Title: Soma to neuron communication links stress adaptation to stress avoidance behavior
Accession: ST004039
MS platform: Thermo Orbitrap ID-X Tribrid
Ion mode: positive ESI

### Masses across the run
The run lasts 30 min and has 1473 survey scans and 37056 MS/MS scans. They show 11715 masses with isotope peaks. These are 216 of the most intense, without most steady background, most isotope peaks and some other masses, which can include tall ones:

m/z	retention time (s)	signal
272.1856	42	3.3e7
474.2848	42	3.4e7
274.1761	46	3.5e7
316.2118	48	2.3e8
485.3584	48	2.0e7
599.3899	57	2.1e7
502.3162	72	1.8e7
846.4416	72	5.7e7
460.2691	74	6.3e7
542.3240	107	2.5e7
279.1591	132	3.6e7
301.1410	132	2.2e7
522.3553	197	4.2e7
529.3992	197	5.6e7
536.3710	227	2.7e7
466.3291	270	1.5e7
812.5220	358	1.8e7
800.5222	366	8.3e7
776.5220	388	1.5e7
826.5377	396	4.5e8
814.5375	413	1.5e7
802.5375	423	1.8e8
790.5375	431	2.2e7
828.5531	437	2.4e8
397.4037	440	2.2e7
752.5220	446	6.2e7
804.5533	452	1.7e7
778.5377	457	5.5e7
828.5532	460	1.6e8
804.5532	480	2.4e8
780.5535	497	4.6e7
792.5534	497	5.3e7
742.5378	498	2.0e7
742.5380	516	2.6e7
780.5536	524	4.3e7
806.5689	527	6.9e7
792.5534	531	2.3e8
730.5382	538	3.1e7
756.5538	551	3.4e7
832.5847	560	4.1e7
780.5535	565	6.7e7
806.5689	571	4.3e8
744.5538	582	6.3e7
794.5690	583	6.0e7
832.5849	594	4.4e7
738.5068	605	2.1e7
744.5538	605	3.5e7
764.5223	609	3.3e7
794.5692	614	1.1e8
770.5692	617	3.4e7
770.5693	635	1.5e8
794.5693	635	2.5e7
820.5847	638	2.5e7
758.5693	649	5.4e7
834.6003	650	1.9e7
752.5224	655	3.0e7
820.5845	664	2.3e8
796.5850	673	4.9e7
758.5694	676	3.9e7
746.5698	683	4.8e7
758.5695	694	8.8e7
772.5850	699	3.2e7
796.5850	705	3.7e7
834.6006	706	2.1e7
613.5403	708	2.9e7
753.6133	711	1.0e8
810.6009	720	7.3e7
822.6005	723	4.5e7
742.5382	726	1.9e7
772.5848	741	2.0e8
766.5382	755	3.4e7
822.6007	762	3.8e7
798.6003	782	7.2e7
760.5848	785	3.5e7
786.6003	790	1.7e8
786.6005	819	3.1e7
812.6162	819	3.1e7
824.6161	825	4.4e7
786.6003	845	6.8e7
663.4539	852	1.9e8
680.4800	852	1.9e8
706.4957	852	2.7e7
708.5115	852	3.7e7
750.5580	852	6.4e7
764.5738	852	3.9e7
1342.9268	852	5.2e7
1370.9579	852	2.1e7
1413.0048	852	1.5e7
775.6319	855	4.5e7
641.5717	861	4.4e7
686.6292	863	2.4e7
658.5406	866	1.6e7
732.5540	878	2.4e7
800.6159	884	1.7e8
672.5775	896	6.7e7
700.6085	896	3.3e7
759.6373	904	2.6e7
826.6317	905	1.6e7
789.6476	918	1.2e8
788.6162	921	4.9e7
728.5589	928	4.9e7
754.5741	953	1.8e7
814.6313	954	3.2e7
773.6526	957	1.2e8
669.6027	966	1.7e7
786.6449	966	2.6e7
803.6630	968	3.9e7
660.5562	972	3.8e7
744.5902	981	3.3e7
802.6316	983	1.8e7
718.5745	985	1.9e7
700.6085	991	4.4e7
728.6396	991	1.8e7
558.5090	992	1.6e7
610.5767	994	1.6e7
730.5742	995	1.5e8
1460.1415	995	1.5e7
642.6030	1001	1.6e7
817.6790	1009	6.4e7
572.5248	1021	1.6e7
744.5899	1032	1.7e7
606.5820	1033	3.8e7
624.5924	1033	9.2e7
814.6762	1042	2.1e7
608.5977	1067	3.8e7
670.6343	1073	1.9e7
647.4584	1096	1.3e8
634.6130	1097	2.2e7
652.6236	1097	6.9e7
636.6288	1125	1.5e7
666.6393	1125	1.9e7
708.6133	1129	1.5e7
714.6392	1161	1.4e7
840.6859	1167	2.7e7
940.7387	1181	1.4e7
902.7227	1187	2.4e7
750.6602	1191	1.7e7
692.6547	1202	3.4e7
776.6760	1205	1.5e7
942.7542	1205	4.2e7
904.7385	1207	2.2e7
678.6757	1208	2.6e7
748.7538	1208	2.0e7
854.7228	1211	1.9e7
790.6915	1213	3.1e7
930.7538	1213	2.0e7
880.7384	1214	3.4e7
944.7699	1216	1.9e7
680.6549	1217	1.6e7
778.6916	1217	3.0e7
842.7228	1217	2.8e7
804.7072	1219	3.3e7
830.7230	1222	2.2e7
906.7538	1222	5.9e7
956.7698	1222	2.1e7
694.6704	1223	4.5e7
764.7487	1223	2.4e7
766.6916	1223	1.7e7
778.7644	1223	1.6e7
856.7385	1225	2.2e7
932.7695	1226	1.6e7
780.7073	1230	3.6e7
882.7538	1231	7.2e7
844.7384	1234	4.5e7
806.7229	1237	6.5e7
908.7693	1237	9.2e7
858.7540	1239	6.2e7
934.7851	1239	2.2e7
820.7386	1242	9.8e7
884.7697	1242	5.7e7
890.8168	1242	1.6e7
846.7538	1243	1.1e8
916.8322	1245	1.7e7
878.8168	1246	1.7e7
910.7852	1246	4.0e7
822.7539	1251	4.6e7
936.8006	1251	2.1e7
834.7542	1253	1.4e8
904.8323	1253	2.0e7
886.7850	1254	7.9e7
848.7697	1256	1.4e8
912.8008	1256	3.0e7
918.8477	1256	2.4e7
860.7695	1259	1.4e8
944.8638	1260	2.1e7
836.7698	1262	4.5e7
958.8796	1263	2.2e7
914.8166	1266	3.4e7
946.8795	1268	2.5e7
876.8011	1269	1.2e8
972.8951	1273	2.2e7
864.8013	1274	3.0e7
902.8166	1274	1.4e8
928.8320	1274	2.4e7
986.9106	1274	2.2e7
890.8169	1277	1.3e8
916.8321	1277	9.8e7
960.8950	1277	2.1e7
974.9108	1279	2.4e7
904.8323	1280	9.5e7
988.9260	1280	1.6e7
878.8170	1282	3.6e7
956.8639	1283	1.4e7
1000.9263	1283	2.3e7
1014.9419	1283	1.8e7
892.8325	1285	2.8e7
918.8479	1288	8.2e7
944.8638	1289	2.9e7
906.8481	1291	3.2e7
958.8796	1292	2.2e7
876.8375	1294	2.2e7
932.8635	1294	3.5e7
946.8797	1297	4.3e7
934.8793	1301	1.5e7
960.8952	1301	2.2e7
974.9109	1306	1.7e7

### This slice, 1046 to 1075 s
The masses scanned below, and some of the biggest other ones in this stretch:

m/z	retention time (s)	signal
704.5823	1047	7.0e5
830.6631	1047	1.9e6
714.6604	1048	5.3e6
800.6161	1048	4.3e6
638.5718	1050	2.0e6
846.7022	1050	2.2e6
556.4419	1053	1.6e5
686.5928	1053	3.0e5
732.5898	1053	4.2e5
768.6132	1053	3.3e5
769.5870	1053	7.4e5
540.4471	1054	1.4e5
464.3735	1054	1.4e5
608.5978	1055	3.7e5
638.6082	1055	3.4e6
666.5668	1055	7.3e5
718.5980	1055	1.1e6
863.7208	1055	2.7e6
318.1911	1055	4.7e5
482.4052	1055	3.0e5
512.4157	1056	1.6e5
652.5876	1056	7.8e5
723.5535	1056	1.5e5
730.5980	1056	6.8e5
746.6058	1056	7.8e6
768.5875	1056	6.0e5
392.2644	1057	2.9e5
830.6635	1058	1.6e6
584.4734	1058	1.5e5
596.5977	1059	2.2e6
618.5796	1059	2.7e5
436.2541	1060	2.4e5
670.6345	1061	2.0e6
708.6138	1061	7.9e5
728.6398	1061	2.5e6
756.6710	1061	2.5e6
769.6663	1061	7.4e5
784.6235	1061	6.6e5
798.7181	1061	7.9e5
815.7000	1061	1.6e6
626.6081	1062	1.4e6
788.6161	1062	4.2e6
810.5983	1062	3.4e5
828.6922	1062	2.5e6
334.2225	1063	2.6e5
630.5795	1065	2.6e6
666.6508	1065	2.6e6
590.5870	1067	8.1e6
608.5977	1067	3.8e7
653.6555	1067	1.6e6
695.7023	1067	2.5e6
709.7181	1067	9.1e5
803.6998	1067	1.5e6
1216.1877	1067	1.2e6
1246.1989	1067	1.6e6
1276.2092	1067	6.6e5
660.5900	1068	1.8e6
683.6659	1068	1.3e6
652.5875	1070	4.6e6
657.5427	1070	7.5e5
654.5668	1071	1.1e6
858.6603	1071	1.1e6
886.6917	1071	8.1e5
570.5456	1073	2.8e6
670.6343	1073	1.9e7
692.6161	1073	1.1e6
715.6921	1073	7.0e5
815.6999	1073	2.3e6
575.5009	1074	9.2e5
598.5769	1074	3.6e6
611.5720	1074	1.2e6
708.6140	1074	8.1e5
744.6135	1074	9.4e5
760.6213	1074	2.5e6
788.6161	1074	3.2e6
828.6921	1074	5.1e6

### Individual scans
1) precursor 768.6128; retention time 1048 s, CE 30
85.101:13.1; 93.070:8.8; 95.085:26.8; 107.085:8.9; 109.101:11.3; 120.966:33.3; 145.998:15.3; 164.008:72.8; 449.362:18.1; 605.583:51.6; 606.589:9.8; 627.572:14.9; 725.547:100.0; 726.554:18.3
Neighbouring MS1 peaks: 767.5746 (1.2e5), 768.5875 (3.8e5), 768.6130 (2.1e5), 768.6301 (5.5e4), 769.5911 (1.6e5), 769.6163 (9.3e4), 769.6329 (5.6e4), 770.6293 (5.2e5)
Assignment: Low-mass fragments fit 109.101 C8H13+, 107.085 C8H11+, 95.085 C7H11+, 93.070 C7H9+, 85.101 C6H13+. The spectrum may be mixed.

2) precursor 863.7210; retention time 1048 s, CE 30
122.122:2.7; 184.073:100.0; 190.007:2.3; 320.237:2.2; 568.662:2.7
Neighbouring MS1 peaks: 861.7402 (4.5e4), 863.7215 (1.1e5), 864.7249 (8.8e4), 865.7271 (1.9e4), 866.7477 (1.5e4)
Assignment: C48H100N2O8P+; most likely C48H96NO8P as [M+NH4]+. No structure assigned.
Fragment ions:
  184.073: C5H15NO4P+

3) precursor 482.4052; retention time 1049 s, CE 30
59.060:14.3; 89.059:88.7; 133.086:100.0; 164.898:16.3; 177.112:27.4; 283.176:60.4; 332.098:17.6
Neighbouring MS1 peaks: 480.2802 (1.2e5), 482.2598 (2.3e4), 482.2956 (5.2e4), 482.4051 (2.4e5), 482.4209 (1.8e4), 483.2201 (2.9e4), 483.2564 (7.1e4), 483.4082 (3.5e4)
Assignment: C25H56NO7+; most likely C25H52O7 as [M+NH4]+. No structure assigned.
Chance of each structure for C25H52O7 [M+NH4]+:
  CCCCCCCCCCCCCOCCOCCOCCOCCOCCOCCO, p=28%
  CCCCCCCCCCCC(C)OCCOCCOCCOCCOCCOCCO (in silico), p=6%
  not listed, p=66%

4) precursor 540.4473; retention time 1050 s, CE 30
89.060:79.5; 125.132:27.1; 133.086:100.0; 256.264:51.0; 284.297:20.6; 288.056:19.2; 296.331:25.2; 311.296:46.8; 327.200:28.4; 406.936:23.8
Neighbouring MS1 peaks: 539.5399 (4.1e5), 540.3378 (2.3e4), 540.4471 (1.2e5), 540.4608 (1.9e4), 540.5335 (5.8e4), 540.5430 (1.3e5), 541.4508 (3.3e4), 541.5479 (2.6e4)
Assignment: Ion formula C28H62NO8+; adduct and structure open. Class: Organooxygen compounds.
Fragment ions:
  125.132: C9H17+
  256.264: C16H34NO+
  296.331: C20H42N+
  327.200: C14H31O8+

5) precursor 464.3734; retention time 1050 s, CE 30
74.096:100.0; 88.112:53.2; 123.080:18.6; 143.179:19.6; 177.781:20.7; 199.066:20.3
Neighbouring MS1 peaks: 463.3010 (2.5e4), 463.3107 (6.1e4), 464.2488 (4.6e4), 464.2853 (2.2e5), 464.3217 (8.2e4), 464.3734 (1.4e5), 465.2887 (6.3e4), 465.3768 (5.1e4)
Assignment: Best ion formula, uncertain: C28H50NO4+. The spectrum may be mixed.
Fragment ions:
  74.096: C4H12N+
  88.112: C5H14N+
  123.080: C8H11O+
  143.179: C10H23+

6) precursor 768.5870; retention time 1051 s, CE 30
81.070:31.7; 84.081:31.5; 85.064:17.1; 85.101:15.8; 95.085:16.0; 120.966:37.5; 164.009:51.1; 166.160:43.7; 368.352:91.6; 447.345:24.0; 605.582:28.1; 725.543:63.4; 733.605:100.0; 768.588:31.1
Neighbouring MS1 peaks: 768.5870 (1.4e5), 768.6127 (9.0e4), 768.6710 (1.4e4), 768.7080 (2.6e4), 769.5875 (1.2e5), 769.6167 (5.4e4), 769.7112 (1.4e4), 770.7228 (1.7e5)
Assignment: Best ion formula, uncertain: C42H84NNaO7P+. A better scan would help confirm this.
Fragment ions:
  81.070: C6H9+
  84.081: C5H10N+
  85.064: C5H9O+
  85.101: C6H13+
  95.085: C7H11+
  164.009: C2H8NNaO4P+
  166.160: C11H20N+
  368.352: C23H46NO2+
  447.345: C26H48NaO4+
  605.582: C38H78NaO3+ loss of C4H6NO4P
  725.543: C40H79NaO7P+ loss of C2H5N
  768.588: precursor

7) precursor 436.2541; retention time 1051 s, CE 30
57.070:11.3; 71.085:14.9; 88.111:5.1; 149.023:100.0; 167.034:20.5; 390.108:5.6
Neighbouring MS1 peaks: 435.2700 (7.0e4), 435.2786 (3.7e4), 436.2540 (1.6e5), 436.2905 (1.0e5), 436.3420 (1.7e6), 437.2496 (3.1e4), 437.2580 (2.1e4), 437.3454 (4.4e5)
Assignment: Low-mass fragments fit 88.111 C5H14N+, 71.085 C5H11+, 57.070 C4H9+. The spectrum may be mixed.

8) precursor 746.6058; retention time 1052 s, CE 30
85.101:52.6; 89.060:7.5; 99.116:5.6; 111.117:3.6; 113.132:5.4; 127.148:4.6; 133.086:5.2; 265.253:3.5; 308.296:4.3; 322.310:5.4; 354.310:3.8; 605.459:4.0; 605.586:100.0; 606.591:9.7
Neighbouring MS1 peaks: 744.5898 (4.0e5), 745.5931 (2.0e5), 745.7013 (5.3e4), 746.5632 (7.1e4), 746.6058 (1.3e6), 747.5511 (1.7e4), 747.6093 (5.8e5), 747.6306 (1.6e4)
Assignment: Ion formula C42H85NO7P+; adduct and structure open.
Fragment ions:
  85.101: C6H13+
  99.116: C7H15+
  113.132: C8H17+
  127.148: C9H19+
  322.310: C21H40NO+
  605.586: C40H77O3+ loss of C2H8NO4P

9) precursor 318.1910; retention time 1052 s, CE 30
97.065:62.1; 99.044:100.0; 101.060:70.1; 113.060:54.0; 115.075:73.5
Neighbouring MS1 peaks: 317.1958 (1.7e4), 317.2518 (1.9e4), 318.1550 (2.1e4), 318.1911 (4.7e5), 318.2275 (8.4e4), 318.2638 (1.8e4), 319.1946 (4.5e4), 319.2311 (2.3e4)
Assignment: Best ion formula, uncertain: C15H28NO6+.
Fragment ions:
  97.065: C6H9O+
  99.044: C5H7O2+
  101.060: C5H9O2+
  113.060: C6H9O2+
  115.075: C6H11O2+

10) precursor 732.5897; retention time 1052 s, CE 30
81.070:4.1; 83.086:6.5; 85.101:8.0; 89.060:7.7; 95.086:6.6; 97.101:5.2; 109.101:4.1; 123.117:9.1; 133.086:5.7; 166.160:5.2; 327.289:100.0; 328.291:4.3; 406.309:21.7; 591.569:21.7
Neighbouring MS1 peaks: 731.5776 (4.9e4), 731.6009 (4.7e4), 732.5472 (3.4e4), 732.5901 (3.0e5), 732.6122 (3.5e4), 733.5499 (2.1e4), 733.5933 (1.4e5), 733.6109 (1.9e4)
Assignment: Ion formula C41H83NO7P+; adduct and structure open.
Fragment ions:
  81.070: C6H9+
  83.086: C6H11+
  85.101: C6H13+
  95.086: C7H11+
  97.101: C7H13+
  109.101: C8H13+
  123.117: C9H15+
  166.160: C11H20N+
  327.289: C20H39O3+
  591.569: C39H75O3+ loss of C2H8NO4P

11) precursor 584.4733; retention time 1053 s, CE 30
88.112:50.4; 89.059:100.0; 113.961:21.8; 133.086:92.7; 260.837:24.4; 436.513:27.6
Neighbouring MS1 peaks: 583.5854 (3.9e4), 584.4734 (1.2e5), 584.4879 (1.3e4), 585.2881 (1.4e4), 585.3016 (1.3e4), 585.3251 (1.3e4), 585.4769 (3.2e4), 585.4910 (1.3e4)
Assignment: Best ion formula, uncertain: C30H66NO9+.
Fragment ions:
  89.059: C4H9O2+
  133.086: C6H13O3+

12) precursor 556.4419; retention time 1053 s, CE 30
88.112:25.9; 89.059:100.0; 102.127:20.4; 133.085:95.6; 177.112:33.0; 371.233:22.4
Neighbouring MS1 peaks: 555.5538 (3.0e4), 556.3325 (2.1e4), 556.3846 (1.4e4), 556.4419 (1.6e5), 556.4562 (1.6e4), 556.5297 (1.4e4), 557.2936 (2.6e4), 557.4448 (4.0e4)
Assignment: Ion formula C28H62NO9+; adduct and structure open. Class: Organooxygen compounds.
Fragment ions:
  89.059: C4H9O2+
  133.085: C6H13O3+
  177.112: C8H17O4+

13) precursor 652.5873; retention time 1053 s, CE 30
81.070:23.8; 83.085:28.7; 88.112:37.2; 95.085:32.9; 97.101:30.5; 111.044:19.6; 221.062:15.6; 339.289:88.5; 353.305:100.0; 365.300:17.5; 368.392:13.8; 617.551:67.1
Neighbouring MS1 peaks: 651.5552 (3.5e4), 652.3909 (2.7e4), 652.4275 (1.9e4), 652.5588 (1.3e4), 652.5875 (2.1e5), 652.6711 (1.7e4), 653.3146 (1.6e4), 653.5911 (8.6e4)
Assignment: Ion formula C40H78NO5+; adduct and structure open.
Fragment ions:
  81.070: C6H9+
  83.085: C6H11+
  95.085: C7H11+
  97.101: C7H13+
  111.044: C6H7O2+
  339.289: C21H39O3+
  353.305: C22H41O3+

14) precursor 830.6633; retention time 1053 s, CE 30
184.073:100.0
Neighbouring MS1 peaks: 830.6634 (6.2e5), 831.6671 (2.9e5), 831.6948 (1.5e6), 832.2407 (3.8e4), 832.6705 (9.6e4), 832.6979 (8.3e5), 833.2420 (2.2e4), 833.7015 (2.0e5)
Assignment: [M+H]+ of PC 39:1, C47H92NO8P.
Fragment ions:
  184.073: C5H15NO4P+

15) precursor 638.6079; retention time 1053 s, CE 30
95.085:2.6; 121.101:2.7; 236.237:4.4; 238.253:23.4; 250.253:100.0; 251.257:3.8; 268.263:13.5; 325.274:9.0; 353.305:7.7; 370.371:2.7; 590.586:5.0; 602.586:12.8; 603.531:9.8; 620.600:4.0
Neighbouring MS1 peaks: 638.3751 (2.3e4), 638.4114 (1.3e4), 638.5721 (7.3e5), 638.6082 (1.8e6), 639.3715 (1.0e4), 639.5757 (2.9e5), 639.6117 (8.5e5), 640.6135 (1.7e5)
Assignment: Ion formula C40H80NO4+; adduct and structure open.
Fragment ions:
  236.237: C16H30N+
  238.253: C16H32N+
  250.253: C17H32N+
  268.263: C17H34NO+
  325.274: C20H37O3+
  353.305: C22H41O3+
  590.586: C39H76NO2+ loss of CH4O2
  602.586: C40H76NO2+ loss of 2 H2O

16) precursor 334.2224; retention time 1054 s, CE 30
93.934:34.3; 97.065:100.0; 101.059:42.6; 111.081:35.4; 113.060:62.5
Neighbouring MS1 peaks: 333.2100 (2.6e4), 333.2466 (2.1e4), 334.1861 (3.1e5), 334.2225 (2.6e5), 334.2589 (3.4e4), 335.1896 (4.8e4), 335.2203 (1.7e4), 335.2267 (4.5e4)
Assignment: Ion formula C16H32NO6+; adduct and structure open.
Fragment ions:
  97.065: C6H9O+
  101.059: C5H9O2+
  113.060: C6H9O2+
Chance of each structure for C16H28O6 [M+NH4]+:
  CCCCOC1C(C2COC(C)(C)O2)OC2OC(C)(C)OC21, p=18%
  not listed, p=82%

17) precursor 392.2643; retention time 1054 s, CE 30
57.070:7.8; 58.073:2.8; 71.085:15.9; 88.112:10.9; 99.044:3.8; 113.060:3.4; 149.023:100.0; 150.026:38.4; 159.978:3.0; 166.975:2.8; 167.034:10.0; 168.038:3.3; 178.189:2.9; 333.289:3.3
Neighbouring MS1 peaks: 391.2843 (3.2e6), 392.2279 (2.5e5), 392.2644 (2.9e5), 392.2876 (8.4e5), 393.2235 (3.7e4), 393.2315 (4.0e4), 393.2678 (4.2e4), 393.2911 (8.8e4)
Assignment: Best ion formula, uncertain: C19H38NO7+. This ion alone may not settle the call. The spectrum may be mixed.
Fragment ions:
  57.070: C4H9+
  71.085: C5H11+
  88.112: C5H14N+
  149.023: C8H5O3+
  167.034: C8H7O4+

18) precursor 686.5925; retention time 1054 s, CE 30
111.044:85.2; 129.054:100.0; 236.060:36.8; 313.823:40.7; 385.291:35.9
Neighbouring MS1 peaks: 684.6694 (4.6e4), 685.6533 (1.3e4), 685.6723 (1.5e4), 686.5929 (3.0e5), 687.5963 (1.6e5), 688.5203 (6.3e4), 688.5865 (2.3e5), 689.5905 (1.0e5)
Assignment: C40H80NO7+; most likely C40H76O7 as [M+NH4]+. No structure assigned. A better scan would help confirm this.
Fragment ions:
  111.044: C6H7O2+
  129.054: C6H9O3+
Chance of each structure for C40H76O7 [M+NH4]+:
  CCCCCCCCCCCCCCCCCC(=O)OCC(OC(=O)CCCCCCCCCCCCCCC)C1OCC(O)C1O (in silico), p=4%
  CCCCCCCCCCCCCCCCCC(=O)OC(COC(=O)CCCCCCCCCCCCCCC)C1OCC(O)C1O (in silico), p=4%
  CCCCCCCCCCCCCCCCCC(=O)OCC(O)C1OCC(OC(=O)CCCCCCCCCCCCCCC)C1O, p=4%
  not listed, p=88%

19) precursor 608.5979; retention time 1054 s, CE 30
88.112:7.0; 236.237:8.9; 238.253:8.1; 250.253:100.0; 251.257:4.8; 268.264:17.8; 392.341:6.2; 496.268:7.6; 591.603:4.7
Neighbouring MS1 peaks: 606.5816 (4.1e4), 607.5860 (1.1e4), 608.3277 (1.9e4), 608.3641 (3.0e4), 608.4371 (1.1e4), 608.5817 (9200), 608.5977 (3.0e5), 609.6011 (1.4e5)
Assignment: C39H78NO3+; most likely C39H77NO3 as [M+H]+. No structure assigned.
Fragment ions:
  88.112: C5H14N+
  236.237: C16H30N+
  238.253: C16H32N+
  250.253: C17H32N+
  268.264: C17H34NO+

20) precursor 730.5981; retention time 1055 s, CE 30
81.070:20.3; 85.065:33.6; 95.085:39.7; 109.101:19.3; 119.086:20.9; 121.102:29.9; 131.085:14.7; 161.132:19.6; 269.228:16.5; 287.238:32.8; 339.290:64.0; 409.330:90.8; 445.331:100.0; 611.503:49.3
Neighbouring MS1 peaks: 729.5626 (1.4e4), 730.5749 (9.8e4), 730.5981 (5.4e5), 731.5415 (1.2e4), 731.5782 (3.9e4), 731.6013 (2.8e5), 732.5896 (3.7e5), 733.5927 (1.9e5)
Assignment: Best ion formula, uncertain: C45H80NO6+.
Fragment ions:
  81.070: C6H9+
  85.065: C5H9O+
  95.085: C7H11+
  109.101: C8H13+
  119.086: C9H11+
  121.102: C9H13+
  131.085: C10H11+
  161.132: C12H17+
  339.290: C21H39O3+
  409.330: C25H45O4+
  445.331: C28H45O4+
  611.503: C40H67O4+ loss of C5H13NO2

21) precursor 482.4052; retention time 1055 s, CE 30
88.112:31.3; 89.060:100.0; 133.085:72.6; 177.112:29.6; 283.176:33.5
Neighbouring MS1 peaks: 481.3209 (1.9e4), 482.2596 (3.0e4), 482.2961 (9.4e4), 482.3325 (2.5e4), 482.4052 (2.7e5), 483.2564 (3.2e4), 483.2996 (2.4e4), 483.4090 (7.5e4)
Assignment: Ion formula C25H56NO7+; adduct and structure open.

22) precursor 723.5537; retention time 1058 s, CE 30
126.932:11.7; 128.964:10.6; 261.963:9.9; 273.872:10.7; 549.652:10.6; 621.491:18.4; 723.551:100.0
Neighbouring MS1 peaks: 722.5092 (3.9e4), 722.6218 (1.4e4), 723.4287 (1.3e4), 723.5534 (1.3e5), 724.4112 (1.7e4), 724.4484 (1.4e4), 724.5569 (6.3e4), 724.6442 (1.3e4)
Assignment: Ion formula C44H76NaO6+; adduct and structure open. This ion alone may not settle the call.

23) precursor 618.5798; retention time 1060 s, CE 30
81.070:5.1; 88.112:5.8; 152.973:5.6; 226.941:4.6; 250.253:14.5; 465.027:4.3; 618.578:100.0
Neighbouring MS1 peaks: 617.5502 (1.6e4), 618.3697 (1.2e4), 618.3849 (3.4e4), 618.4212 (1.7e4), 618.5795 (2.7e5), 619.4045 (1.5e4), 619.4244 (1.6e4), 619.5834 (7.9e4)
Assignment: [M+Na]+ of Cer 38:0;O2, C38H77NO3. This ion alone may not settle the call.
Fragment ions:
  81.070: C6H9+
  88.112: C5H14N+
  250.253: C17H32N+
  618.578: precursor

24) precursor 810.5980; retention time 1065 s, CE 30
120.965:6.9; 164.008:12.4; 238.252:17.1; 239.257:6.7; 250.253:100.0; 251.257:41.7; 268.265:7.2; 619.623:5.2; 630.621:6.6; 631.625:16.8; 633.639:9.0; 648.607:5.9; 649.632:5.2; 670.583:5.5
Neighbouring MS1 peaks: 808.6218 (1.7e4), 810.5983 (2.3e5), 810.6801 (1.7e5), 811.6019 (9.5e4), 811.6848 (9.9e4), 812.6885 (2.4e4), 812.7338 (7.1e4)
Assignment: [M+Na]+ of PE 39:1, C44H86NO8P. This ion alone may not settle the call.
Fragment ions:
  164.008: C2H8NNaO4P+
  238.252: C16H32N+
  250.253: C17H32N+

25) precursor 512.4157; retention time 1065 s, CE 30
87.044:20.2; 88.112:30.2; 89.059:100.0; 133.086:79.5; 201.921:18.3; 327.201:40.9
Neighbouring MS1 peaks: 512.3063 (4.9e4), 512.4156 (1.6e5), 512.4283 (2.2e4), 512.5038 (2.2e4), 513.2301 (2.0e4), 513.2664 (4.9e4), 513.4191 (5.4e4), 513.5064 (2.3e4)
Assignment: Ion formula C26H58NO8+; adduct and structure open.
Fragment ions:
  87.044: C4H7O2+
  89.059: C4H9O2+
  133.086: C6H13O3+
  327.201: C14H31O8+ loss of C12H27N

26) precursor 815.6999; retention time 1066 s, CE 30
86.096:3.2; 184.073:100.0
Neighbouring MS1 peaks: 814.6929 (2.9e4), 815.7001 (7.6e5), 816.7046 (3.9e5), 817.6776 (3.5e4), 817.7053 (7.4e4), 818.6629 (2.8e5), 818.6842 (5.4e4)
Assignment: [M+H]+ of SM 42:1;O2, C47H95N2O6P.
Fragment ions:
  184.073: C5H15NO4P+

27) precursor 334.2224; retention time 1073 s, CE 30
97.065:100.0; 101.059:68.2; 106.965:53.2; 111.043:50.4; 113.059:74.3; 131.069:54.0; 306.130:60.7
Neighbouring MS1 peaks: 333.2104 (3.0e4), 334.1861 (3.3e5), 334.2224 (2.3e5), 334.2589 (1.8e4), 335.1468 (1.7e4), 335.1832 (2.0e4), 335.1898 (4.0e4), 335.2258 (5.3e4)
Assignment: Ion formula C16H32NO6+; adduct and structure open.
Fragment ions:
  97.065: C6H9O+
  101.059: C5H9O2+
  111.043: C6H7O2+
  113.059: C6H9O2+
  131.069: C6H11O3+

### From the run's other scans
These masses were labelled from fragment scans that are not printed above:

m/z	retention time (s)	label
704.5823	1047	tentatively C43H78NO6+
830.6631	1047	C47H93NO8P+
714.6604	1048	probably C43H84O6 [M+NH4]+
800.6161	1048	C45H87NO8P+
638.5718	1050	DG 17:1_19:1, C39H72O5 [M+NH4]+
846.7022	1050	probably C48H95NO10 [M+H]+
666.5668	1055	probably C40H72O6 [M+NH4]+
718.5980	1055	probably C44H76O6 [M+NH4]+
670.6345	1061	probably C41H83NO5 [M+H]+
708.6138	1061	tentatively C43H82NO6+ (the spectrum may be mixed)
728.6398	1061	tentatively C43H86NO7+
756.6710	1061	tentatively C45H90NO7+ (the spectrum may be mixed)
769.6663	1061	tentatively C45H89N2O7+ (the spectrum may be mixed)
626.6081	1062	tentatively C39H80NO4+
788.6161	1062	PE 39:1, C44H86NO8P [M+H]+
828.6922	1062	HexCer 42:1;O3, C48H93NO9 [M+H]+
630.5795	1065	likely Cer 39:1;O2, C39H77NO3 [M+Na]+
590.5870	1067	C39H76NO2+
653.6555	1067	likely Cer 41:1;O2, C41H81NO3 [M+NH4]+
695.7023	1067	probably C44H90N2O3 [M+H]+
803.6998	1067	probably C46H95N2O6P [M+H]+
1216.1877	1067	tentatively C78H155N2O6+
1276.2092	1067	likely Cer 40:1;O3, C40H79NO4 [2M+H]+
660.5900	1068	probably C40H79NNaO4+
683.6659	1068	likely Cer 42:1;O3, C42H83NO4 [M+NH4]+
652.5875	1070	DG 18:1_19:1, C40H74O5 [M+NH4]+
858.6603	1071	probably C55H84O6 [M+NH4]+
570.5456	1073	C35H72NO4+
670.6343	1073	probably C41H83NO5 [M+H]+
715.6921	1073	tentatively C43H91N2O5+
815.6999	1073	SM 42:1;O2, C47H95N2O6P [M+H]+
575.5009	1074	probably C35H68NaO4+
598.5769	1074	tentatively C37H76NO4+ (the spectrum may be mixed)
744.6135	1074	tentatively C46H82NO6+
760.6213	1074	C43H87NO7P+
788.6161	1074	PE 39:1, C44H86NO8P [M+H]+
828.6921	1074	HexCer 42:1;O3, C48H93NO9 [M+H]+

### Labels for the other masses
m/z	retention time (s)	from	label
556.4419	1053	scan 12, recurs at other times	C28H62NO9+ (perhaps background, or a peak's tail)
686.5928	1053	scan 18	probably C40H76O7 [M+NH4]+
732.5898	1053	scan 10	C41H83NO7P+
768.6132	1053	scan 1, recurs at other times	unknown (perhaps background, or a peak's tail)
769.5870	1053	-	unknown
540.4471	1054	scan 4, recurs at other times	C28H62NO8+ (perhaps background, or a peak's tail)
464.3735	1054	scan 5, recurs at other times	tentatively C28H50NO4+ (the spectrum may be mixed) (perhaps background, or a peak's tail)
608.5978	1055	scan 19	probably C39H77NO3 [M+H]+
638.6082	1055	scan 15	C40H80NO4+
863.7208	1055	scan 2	probably C48H96NO8P [M+NH4]+
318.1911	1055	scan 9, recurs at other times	tentatively C15H28NO6+ (perhaps background, or a peak's tail)
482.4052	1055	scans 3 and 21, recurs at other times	probably C25H52O7 [M+NH4]+ (perhaps background, or a peak's tail)
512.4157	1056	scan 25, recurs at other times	C26H58NO8+ (perhaps background, or a peak's tail)
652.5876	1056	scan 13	C40H78NO5+
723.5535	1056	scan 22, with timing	probably [M+Na]+ of the molecule that gives 718.5980 (C44H76O6)
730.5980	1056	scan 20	tentatively C45H80NO6+
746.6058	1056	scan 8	C42H85NO7P+
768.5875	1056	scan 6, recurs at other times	tentatively C42H84NNaO7P+ (perhaps background, or a peak's tail)
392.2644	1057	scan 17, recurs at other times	tentatively C19H38NO7+ (the spectrum may be mixed) (perhaps background, or a peak's tail)
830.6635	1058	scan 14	PC 39:1, C47H92NO8P [M+H]+
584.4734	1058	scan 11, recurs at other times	tentatively C30H66NO9+ (perhaps background, or a peak's tail)
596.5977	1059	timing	probably [M+H]+ of the molecule that gives 618.5796 (likely Cer 38:0;O2)
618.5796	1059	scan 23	likely Cer 38:0;O2, C38H77NO3 [M+Na]+
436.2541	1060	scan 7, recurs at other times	unknown (perhaps background, or a peak's tail)
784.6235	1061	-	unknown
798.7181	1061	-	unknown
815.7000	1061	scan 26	SM 42:1;O2, C47H95N2O6P [M+H]+
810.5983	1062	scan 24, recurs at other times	likely PE 39:1, C44H86NO8P [M+Na]+ (perhaps background, or a peak's tail)
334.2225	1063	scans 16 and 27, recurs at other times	C16H32NO6+ (perhaps background, or a peak's tail)
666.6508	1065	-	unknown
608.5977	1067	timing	probably [M+H]+ of the molecule that gives 630.5795 (likely Cer 39:1;O2)
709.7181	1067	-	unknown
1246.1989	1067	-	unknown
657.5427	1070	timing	probably [M+Na]+ of the molecule that gives 652.5875 (DG 18:1_19:1)
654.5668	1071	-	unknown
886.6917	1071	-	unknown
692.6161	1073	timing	probably [M+Na]+ of the molecule that gives 670.6343 (C41H83NO5)
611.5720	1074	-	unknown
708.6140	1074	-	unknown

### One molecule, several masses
- At 1055 s, 2 masses probably come from one molecule, C44H76O6: 718.5980 [M+NH4]+ and 723.5535 [M+Na]+.
- At 1059 s, 2 masses probably come from one molecule, likely Cer 38:0;O2 (C38H77NO3): 618.5796 [M+Na]+ and 596.5977 [M+H]+.
- At 1065 s, 2 masses probably come from one molecule, likely Cer 39:1;O2 (C39H77NO3): 630.5795 [M+Na]+ and 608.5977 [M+H]+.
- At 1070 s, 2 masses probably come from one molecule, DG 18:1_19:1 (C40H74O5): 652.5875 [M+NH4]+ and 657.5427 [M+Na]+.
- At 1073 s, 2 masses probably come from one molecule, C41H83NO5: 670.6343 [M+H]+ and 692.6161 [M+Na]+.